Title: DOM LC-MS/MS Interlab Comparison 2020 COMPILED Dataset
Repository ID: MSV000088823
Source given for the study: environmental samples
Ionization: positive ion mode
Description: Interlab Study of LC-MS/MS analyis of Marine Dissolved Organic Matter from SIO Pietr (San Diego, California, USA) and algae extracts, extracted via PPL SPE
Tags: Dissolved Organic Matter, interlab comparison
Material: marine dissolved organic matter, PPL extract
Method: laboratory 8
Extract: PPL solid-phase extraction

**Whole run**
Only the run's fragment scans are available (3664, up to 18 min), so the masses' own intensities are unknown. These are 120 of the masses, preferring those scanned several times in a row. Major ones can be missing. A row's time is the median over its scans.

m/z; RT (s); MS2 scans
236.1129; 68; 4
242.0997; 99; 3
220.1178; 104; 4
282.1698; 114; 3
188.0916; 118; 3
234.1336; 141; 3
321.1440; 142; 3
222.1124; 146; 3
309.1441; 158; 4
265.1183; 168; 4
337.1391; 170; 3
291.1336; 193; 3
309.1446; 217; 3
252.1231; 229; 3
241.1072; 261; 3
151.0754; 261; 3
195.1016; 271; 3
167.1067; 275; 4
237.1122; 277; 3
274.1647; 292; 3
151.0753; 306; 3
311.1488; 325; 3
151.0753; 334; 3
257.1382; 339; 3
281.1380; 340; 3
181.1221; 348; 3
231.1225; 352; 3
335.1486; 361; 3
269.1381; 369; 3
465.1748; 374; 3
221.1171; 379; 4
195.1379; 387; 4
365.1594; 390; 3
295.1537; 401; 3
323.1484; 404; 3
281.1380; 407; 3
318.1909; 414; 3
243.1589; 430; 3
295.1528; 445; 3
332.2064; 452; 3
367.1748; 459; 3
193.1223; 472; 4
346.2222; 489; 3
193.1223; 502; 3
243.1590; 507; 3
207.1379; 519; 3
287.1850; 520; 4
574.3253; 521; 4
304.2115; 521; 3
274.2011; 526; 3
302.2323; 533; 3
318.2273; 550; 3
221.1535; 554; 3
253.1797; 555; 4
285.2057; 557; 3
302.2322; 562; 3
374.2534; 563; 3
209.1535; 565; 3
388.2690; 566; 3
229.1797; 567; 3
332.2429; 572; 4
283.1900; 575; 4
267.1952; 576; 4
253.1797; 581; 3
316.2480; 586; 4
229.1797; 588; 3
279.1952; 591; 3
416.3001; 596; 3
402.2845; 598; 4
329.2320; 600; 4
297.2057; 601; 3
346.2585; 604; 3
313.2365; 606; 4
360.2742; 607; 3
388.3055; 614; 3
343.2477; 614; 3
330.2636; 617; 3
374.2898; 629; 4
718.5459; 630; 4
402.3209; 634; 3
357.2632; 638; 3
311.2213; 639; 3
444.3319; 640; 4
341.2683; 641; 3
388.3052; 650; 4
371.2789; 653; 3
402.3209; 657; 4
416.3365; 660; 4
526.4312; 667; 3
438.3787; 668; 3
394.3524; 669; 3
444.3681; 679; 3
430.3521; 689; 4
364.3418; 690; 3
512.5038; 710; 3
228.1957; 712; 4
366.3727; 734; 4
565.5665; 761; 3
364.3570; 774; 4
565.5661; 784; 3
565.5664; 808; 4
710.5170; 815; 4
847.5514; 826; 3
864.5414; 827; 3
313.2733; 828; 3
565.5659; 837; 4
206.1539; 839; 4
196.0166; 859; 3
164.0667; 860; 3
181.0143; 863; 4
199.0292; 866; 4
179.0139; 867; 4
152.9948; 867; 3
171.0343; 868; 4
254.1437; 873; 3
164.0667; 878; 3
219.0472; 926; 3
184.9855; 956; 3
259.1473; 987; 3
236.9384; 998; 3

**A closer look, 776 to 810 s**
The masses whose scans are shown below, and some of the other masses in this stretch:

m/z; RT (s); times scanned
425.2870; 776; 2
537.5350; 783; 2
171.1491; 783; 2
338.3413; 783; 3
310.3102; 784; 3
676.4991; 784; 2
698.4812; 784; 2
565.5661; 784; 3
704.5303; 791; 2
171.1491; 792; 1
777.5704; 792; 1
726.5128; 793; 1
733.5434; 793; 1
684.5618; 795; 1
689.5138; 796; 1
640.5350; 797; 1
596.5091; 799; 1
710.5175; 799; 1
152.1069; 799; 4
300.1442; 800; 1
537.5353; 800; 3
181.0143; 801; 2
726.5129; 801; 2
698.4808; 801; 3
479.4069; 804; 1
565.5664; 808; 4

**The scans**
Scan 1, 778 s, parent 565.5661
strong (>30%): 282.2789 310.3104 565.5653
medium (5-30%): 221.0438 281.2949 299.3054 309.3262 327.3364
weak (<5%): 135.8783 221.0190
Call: [M+H]+ of C36H72N2O2; probably N-[2-(hexadecanoylamino)ethyl]octadecanamide, CCCCCCCCCCCCCCCCCC(=O)NCCNC(=O)CCCCCCCCCCCCCCC or a near isomer.
Peaks: 281.2949: C18H37N2+ | 282.2789: C18H36NO+ | 299.3054: C18H39N2O+ | 309.3262: C20H41N2+ | 310.3104: C20H40NO+ | 565.5653: C36H73N2O2+ (precursor)

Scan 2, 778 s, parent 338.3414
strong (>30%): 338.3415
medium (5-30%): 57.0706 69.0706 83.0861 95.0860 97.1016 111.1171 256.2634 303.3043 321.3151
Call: Ion C22H44NO+, likely [M+H]+ of C22H43NO; structure open.
Peaks: 57.0706: C4H9+ | 69.0706: C5H9+ | 83.0861: C6H11+ | 95.0860: C7H11+ | 97.1016: C7H13+ | 111.1171: C8H15+ | 256.2634: C16H34NO+ (loss of C6H10) | 321.3151: C22H41O+ (loss of NH3) | 338.3415: C22H44NO+ (precursor)

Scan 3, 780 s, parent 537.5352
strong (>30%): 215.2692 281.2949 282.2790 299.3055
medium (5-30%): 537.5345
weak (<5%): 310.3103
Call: [M+H]+ of C34H68N2O2; probably N-[2-(hexadecanoylamino)ethyl]hexadecanamide, CCCCCCCCCCCCCCCC(=O)NCCNC(=O)CCCCCCCCCCCCCCC or a near isomer. Likely class: Fatty Acyls.
Peaks: 281.2949: C18H37N2+ | 282.2790: C18H36NO+ | 299.3055: C18H39N2O+ | 537.5345: C34H69N2O2+ (precursor)

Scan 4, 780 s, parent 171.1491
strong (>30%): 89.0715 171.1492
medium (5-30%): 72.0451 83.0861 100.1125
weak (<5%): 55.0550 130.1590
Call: Ion C9H19N2O+, likely [M+H]+ of C9H18N2O; structure open.
Peaks: 72.0451: C3H6NO+ (loss of C6H13N) | 83.0861: C6H11+ (loss of C3H8N2O) | 89.0715: C3H9N2O+ (loss of C6H10) | 100.1125: C6H14N+ (loss of C3H5NO) | 171.1492: C9H19N2O+ (precursor)
Possible structures for C9H18N2O [M+H]+ (probability): 28% 3-Cyclohexyl-1,1-dimethylurea, CN(C)C(=O)NC1CCCCC1 | 72% not listed

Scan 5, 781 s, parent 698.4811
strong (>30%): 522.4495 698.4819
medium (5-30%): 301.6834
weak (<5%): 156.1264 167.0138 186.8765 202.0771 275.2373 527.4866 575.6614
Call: Ion C36H69NNaO10+, likely [M+Na]+ of C36H69NO10; structure open. This ion alone may not settle the call.
Peaks: 275.2373: C19H31O+ | 522.4495: C30H61NNaO4+ | 698.4819: C36H69NNaO10+ (precursor)

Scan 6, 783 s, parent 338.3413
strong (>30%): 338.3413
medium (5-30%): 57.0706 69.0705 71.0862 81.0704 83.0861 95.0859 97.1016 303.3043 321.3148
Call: Ion C22H44NO+, likely [M+H]+ of C22H43NO; structure open. Likely class: Fatty Acyls.
Peaks: 57.0706: C4H9+ | 69.0705: C5H9+ | 71.0862: C5H11+ | 81.0704: C6H9+ | 83.0861: C6H11+ | 95.0859: C7H11+ | 97.1016: C7H13+ | 338.3413: C22H44NO+ (precursor)

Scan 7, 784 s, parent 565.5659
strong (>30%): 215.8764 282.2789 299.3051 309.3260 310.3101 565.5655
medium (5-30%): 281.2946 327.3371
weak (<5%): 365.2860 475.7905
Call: Tentatively N-[2-(hexadecanoylamino)ethyl]octadecanamide, CCCCCCCCCCCCCCCCCC(=O)NCCNC(=O)CCCCCCCCCCCCCCC or a related isomer (C36H72N2O2, [M+H]+).

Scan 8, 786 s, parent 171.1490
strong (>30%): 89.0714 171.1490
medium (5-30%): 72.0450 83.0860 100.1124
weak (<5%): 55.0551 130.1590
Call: Ion C9H19N2O+, likely [M+H]+ of C9H18N2O; structure open.
Peaks: 72.0450: C3H6NO+ (loss of C6H13N) | 83.0860: C6H11+ (loss of C3H8N2O) | 89.0714: C3H9N2O+ (loss of C6H10) | 100.1124: C6H14N+ (loss of C3H5NO) | 171.1490: C9H19N2O+ (precursor)
Possible structures for C9H18N2O [M+H]+ (probability): 28% 3-Cyclohexyl-1,1-dimethylurea, CN(C)C(=O)NC1CCCCC1 | 72% not listed

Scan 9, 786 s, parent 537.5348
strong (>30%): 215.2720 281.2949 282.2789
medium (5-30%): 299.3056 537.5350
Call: [M+H]+ of C34H68N2O2; probably N-[2-(hexadecanoylamino)ethyl]hexadecanamide, CCCCCCCCCCCCCCCC(=O)NCCNC(=O)CCCCCCCCCCCCCCC or a near isomer.
Peaks: 281.2949: C18H37N2+ | 282.2789: C18H36NO+ | 299.3056: C18H39N2O+ | 537.5350: C34H69N2O2+ (precursor)

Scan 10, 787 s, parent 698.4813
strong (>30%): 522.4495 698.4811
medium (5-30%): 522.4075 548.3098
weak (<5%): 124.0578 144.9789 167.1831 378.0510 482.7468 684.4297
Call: Ion C36H69NNaO10+, likely [M+Na]+ of C36H69NO10; structure open. This ion alone may not settle the call.
Peaks: 522.4495: C30H61NNaO4+ | 698.4811: C36H69NNaO10+ (precursor)

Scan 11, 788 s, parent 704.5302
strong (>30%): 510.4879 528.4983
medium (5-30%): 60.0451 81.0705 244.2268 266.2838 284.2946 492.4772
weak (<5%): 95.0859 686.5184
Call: Tentatively Alpha-Galactouronosylceramide II, CCCCCCCCCCCCCCCC(O)C(COC1OC(C(=O)O)C(O)C(O)C1O)NC(=O)C(O)CCCCCCCCCCCC or a related isomer (C38H73NO10, [M+H]+).
Peaks: 60.0451: C2H6NO+ | 81.0705: C6H9+ | 95.0859: C7H11+ | 244.2268: C14H30NO2+ | 266.2838: C18H36N+ | 284.2946: C18H38NO+ | 492.4772: C32H62NO2+ | 510.4879: C32H64NO3+ | 528.4983: C32H66NO4+

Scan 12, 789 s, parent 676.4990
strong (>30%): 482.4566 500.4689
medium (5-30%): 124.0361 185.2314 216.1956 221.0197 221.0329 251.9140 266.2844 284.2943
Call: Ion C36H70NO10+, likely [M+H]+ of C36H69NO10; structure open. This scan alone may not settle the call.
Peaks: 216.1956: C12H26NO2+ | 221.0329: C10H7NO5+• | 266.2844: C18H36N+ | 482.4566: C30H60NO3+ | 500.4689: C30H62NO4+
Possible structures for C36H69NO10 [M+H]+ (probability): 17% CCCCCCCCCCCCCCCC(O)C(COC1OC(C(=O)O)C(O)C(O)C1O)NC(=O)C(O)CCCCCCCCCC (in silico) | 83% not listed

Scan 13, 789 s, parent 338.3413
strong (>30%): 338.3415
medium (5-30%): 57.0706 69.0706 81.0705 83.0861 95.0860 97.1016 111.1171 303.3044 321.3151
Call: Ion C22H44NO+, likely [M+H]+ of C22H43NO; structure open.
Peaks: 57.0706: C4H9+ | 69.0706: C5H9+ | 81.0705: C6H9+ | 83.0861: C6H11+ | 95.0860: C7H11+ | 97.1016: C7H13+ | 111.1171: C8H15+ | 303.3044: C22H39+ (loss of H2O + NH3) | 321.3151: C22H41O+ (loss of NH3) | 338.3415: C22H44NO+ (precursor)

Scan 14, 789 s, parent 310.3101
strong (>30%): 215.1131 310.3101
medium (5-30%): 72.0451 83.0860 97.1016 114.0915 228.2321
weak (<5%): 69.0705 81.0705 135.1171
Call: Composition C20H40NO+; not identified further. May be an in-source fragment.

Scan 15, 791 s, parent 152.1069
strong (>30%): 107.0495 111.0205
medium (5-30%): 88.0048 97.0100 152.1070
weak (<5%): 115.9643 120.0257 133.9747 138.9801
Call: Best ion formula, uncertain: C9H14NO+. Much of the strong signal is not assigned to this ion.

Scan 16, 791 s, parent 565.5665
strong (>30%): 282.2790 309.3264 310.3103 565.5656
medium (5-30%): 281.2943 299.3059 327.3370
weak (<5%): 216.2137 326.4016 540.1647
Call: [M+H]+ of C36H72N2O2; probably N-[2-(hexadecanoylamino)ethyl]octadecanamide, CCCCCCCCCCCCCCCCCC(=O)NCCNC(=O)CCCCCCCCCCCCCCC or a near isomer.
Peaks: 282.2790: C18H36NO+ | 299.3059: C18H39N2O+ | 309.3264: C20H41N2+ | 310.3103: C20H40NO+ | 327.3370: C20H43N2O+ | 565.5656: C36H73N2O2+ (precursor)

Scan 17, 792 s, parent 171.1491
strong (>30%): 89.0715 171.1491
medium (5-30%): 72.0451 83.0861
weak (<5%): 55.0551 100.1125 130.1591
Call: Ion C9H19N2O+, likely [M+H]+ of C9H18N2O; structure open.
Peaks: 72.0451: C3H6NO+ (loss of C6H13N) | 83.0861: C6H11+ (loss of C3H8N2O) | 89.0715: C3H9N2O+ (loss of C6H10) | 100.1125: C6H14N+ (loss of C3H5NO) | 171.1491: C9H19N2O+ (precursor)
Possible structures for C9H18N2O [M+H]+ (probability): 28% 3-Cyclohexyl-1,1-dimethylurea, CN(C)C(=O)NC1CCCCC1 | 72% not listed

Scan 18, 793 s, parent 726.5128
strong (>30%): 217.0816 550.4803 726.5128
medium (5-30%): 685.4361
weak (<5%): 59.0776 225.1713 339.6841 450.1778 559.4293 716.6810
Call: Ion C38H73NNaO10+, likely [M+Na]+ of C38H73NO10; structure open. This scan alone may not settle the call.
Peaks: 550.4803: C32H65NNaO4+ | 726.5128: C38H73NNaO10+ (precursor)
Possible structures for C38H73NO10 [M+Na]+ (probability): 28% Alpha-Galactouronosylceramide II, CCCCCCCCCCCCCCCC(O)C(COC1OC(C(=O)O)C(O)C(O)C1O)NC(=O)C(O)CCCCCCCCCCCC | 5% CCCCCCCCCCCCCCC(O)C(O)C(COC1OC(C(=O)O)C(O)C(O)C1O)NC(=O)CCCCCCCCCCCCC (in silico) | 67% not listed

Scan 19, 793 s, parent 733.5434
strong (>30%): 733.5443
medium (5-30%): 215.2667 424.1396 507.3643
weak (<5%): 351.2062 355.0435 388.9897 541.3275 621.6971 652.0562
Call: Composition C38H78NaO11+; not identified further. This ion alone may not settle the call.

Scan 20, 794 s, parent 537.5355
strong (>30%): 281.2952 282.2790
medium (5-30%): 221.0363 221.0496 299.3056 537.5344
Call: [M+H]+ of C34H68N2O2; probably N-[2-(hexadecanoylamino)ethyl]hexadecanamide, CCCCCCCCCCCCCCCC(=O)NCCNC(=O)CCCCCCCCCCCCCCC or a near isomer.
Peaks: 281.2952: C18H37N2+ | 282.2790: C18H36NO+ | 299.3056: C18H39N2O+ | 537.5344: C34H69N2O2+ (precursor)

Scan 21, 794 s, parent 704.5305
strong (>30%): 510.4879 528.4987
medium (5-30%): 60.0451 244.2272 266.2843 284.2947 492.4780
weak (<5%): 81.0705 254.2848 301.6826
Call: Tentatively Alpha-Galactouronosylceramide II, CCCCCCCCCCCCCCCC(O)C(COC1OC(C(=O)O)C(O)C(O)C1O)NC(=O)C(O)CCCCCCCCCCCC or a related isomer (C38H73NO10, [M+H]+).
Peaks: 60.0451: C2H6NO+ | 81.0705: C6H9+ | 244.2272: C14H30NO2+ | 254.2848: C17H36N+ | 266.2843: C18H36N+ | 284.2947: C18H38NO+ | 492.4780: C32H62NO2+ | 510.4879: C32H64NO3+ | 528.4987: C32H66NO4+

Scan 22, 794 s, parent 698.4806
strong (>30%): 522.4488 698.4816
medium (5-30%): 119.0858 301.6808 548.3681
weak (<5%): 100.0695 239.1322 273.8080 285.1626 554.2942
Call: Ion C36H69NNaO10+, likely [M+Na]+ of C36H69NO10; structure open. This ion alone may not settle the call.
Peaks: 119.0858: C9H11+ | 522.4488: C30H61NNaO4+ | 698.4816: C36H69NNaO10+ (precursor)

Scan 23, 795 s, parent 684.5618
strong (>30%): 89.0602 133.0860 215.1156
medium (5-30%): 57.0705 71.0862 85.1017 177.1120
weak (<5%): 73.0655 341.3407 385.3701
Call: Composition C36H78NO10+; not identified further.
Peaks: 57.0705: C4H9+ | 71.0862: C5H11+ | 73.0655: C4H9O+ | 85.1017: C6H13+

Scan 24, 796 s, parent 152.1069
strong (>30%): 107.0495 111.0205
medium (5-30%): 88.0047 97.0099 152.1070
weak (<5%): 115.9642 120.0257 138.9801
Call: Best ion formula, uncertain: C9H14NO+. Much of the strong signal is not assigned to this ion.

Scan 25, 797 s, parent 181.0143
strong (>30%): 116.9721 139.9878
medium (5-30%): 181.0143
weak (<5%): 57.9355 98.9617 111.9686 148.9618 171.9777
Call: Likely inorganic or metal-containing ion.

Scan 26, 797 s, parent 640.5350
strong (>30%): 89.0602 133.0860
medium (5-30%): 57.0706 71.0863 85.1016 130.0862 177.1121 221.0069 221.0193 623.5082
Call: Ion C34H74NO9+, likely [M+NH4]+ of C34H70O9; structure open.
Peaks: 57.0706: C4H9+ | 71.0863: C5H11+ | 85.1016: C6H13+

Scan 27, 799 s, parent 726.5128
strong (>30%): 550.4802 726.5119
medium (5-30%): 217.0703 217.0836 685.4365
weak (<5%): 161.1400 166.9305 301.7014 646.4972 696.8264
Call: Ion C38H73NNaO10+, likely [M+Na]+ of C38H73NO10; structure open. Likely class: Sphingolipids. This scan alone may not settle the call.
Peaks: 217.0703: C9H13O6+ | 550.4802: C32H65NNaO4+ | 726.5119: C38H73NNaO10+ (precursor)
Possible structures for C38H73NO10 [M+Na]+ (probability): 28% Alpha-Galactouronosylceramide II, CCCCCCCCCCCCCCCC(O)C(COC1OC(C(=O)O)C(O)C(O)C1O)NC(=O)C(O)CCCCCCCCCCCC | 5% CCCCCCCCCCCCCCC(O)C(O)C(COC1OC(C(=O)O)C(O)C(O)C1O)NC(=O)CCCCCCCCCCCCC (in silico) | 67% not listed

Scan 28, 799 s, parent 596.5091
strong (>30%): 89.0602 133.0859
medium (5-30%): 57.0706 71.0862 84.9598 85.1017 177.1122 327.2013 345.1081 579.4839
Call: Tentatively CCCCCCCCCCCCCCCCCCOCCOCCOCCOCCOCCOCCOCCO or a related isomer (C32H66O8, [M+NH4]+).
Peaks: 57.0706: C4H9+ | 71.0862: C5H11+ | 85.1017: C6H13+ | 327.2013: C14H31O8+ | 579.4839: C32H67O8+ (loss of NH3)

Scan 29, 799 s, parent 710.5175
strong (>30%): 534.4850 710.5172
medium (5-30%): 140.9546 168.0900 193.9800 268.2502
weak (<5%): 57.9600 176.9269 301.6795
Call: Composition C38H73NNaO9+; not identified further. This ion alone may not settle the call.

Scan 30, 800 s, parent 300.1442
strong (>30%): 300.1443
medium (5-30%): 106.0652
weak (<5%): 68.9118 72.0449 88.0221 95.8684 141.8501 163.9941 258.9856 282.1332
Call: Best ion formula, uncertain: C14H22NO6+.
Peaks: 72.0449: C3H6NO+ | 106.0652: C7H8N+ | 300.1443: C14H22NO6+ (precursor)

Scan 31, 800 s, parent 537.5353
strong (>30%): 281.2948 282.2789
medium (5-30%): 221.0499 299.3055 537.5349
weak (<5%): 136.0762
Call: [M+H]+ of C34H68N2O2; probably N-[2-(hexadecanoylamino)ethyl]hexadecanamide, CCCCCCCCCCCCCCCC(=O)NCCNC(=O)CCCCCCCCCCCCCCC or a near isomer. Likely class: Fatty Acyls.
Peaks: 281.2948: C18H37N2+ | 282.2789: C18H36NO+ | 299.3055: C18H39N2O+ | 537.5349: C34H69N2O2+ (precursor)

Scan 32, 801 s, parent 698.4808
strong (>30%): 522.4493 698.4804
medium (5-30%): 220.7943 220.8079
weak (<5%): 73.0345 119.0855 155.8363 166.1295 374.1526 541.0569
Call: Ion C36H69NNaO10+, likely [M+Na]+ of C36H69NO10; structure open. This ion alone may not settle the call.
Peaks: 119.0855: C9H11+ | 522.4493: C30H61NNaO4+ | 698.4804: C36H69NNaO10+ (precursor)

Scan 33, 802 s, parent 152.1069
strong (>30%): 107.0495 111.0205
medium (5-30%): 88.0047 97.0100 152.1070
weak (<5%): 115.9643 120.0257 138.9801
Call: Best ion formula, uncertain: C9H14NO+. Much of the strong signal is not assigned to this ion.

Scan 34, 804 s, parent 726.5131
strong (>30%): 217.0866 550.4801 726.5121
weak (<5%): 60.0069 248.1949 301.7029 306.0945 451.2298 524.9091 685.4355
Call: Ion C38H73NNaO10+, likely [M+Na]+ of C38H73NO10; structure open. Likely class: Sphingolipids. This scan alone may not settle the call.
Peaks: 217.0866: C13H13O3+ | 550.4801: C32H65NNaO4+ | 726.5121: C38H73NNaO10+ (precursor)
Possible structures for C38H73NO10 [M+Na]+ (probability): 28% Alpha-Galactouronosylceramide II, CCCCCCCCCCCCCCCC(O)C(COC1OC(C(=O)O)C(O)C(O)C1O)NC(=O)C(O)CCCCCCCCCCCC | 5% CCCCCCCCCCCCCCC(O)C(O)C(COC1OC(C(=O)O)C(O)C(O)C1O)NC(=O)CCCCCCCCCCCCC (in silico) | 67% not listed

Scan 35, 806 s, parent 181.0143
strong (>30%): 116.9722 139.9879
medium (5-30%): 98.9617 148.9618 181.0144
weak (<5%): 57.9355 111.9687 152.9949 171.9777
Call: Likely inorganic or metal-containing ion.

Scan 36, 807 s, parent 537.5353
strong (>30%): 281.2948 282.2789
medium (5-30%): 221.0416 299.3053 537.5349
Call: [M+H]+ of C34H68N2O2; probably N-[2-(hexadecanoylamino)ethyl]hexadecanamide, CCCCCCCCCCCCCCCC(=O)NCCNC(=O)CCCCCCCCCCCCCCC or a near isomer.
Peaks: 281.2948: C18H37N2+ | 282.2789: C18H36NO+ | 537.5349: C34H69N2O2+ (precursor)

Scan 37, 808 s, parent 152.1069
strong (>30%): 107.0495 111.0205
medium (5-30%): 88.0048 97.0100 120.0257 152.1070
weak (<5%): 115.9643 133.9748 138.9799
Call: Best ion formula, uncertain: C9H14NO+. Much of the strong signal is not assigned to this ion.

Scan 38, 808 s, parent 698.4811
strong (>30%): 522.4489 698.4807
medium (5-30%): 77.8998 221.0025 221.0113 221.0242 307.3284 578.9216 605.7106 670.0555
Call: Ion C36H69NNaO10+, likely [M+Na]+ of C36H69NO10; structure open. This ion alone may not settle the call.
Peaks: 522.4489: C30H61NNaO4+ | 698.4807: C36H69NNaO10+ (precursor)

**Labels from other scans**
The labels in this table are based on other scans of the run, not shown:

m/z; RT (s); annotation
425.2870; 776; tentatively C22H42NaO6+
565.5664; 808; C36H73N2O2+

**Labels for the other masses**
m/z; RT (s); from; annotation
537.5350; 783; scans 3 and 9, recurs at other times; likely N-[2-(hexadecanoylamino)ethyl]hexadecanamide or an isomer, C34H68N2O2 [M+H]+, usually a lab contaminant (perhaps background, or a peak's tail)
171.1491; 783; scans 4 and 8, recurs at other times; probably C9H18N2O [M+H]+ (perhaps background, or a peak's tail)
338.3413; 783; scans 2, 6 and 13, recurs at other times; probably C22H43NO [M+H]+ (perhaps background, or a peak's tail)
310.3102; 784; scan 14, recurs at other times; probably C20H40NO+ (perhaps background, or a peak's tail)
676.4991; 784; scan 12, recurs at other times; probably C36H69NO10 [M+H]+ (perhaps background, or a peak's tail)
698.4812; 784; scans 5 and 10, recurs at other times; probably C36H69NO10 [M+Na]+ (perhaps background, or a peak's tail)
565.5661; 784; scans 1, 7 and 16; likely N-[2-(hexadecanoylamino)ethyl]octadecanamide or an isomer, C36H72N2O2 [M+H]+, usually a lab contaminant
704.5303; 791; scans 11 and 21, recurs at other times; tentatively Alpha-Galactouronosylceramide II or an isomer, C38H73NO10 [M+H]+ (perhaps background, or a peak's tail)
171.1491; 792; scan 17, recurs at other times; probably C9H18N2O [M+H]+ (perhaps background, or a peak's tail)
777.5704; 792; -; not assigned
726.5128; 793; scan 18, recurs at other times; probably C38H73NO10 [M+Na]+ (perhaps background, or a peak's tail)
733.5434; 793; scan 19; probably C38H78NaO11+
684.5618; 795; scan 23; C36H78NO10+
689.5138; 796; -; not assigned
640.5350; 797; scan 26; probably C34H70O9 [M+NH4]+
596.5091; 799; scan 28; tentatively CCCCCCCCCCCCCCCCCCOCCOCCOCCOCCOCCOCCOCCO or an isomer, C32H66O8 [M+NH4]+, usually a lab contaminant
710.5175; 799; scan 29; probably C38H73NNaO9+
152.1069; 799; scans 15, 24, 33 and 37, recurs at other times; tentatively C9H14NO+ (the spectrum may be mixed) (perhaps background, or a peak's tail)
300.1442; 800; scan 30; tentatively C14H22NO6+
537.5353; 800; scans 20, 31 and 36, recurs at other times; likely N-[2-(hexadecanoylamino)ethyl]hexadecanamide or an isomer, C34H68N2O2 [M+H]+, usually a lab contaminant (perhaps background, or a peak's tail)
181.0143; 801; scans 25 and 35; probably an inorganic or metal-containing ion
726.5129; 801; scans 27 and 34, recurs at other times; probably C38H73NO10 [M+Na]+ (perhaps background, or a peak's tail)
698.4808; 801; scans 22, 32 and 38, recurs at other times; probably C36H69NO10 [M+Na]+ (perhaps background, or a peak's tail)
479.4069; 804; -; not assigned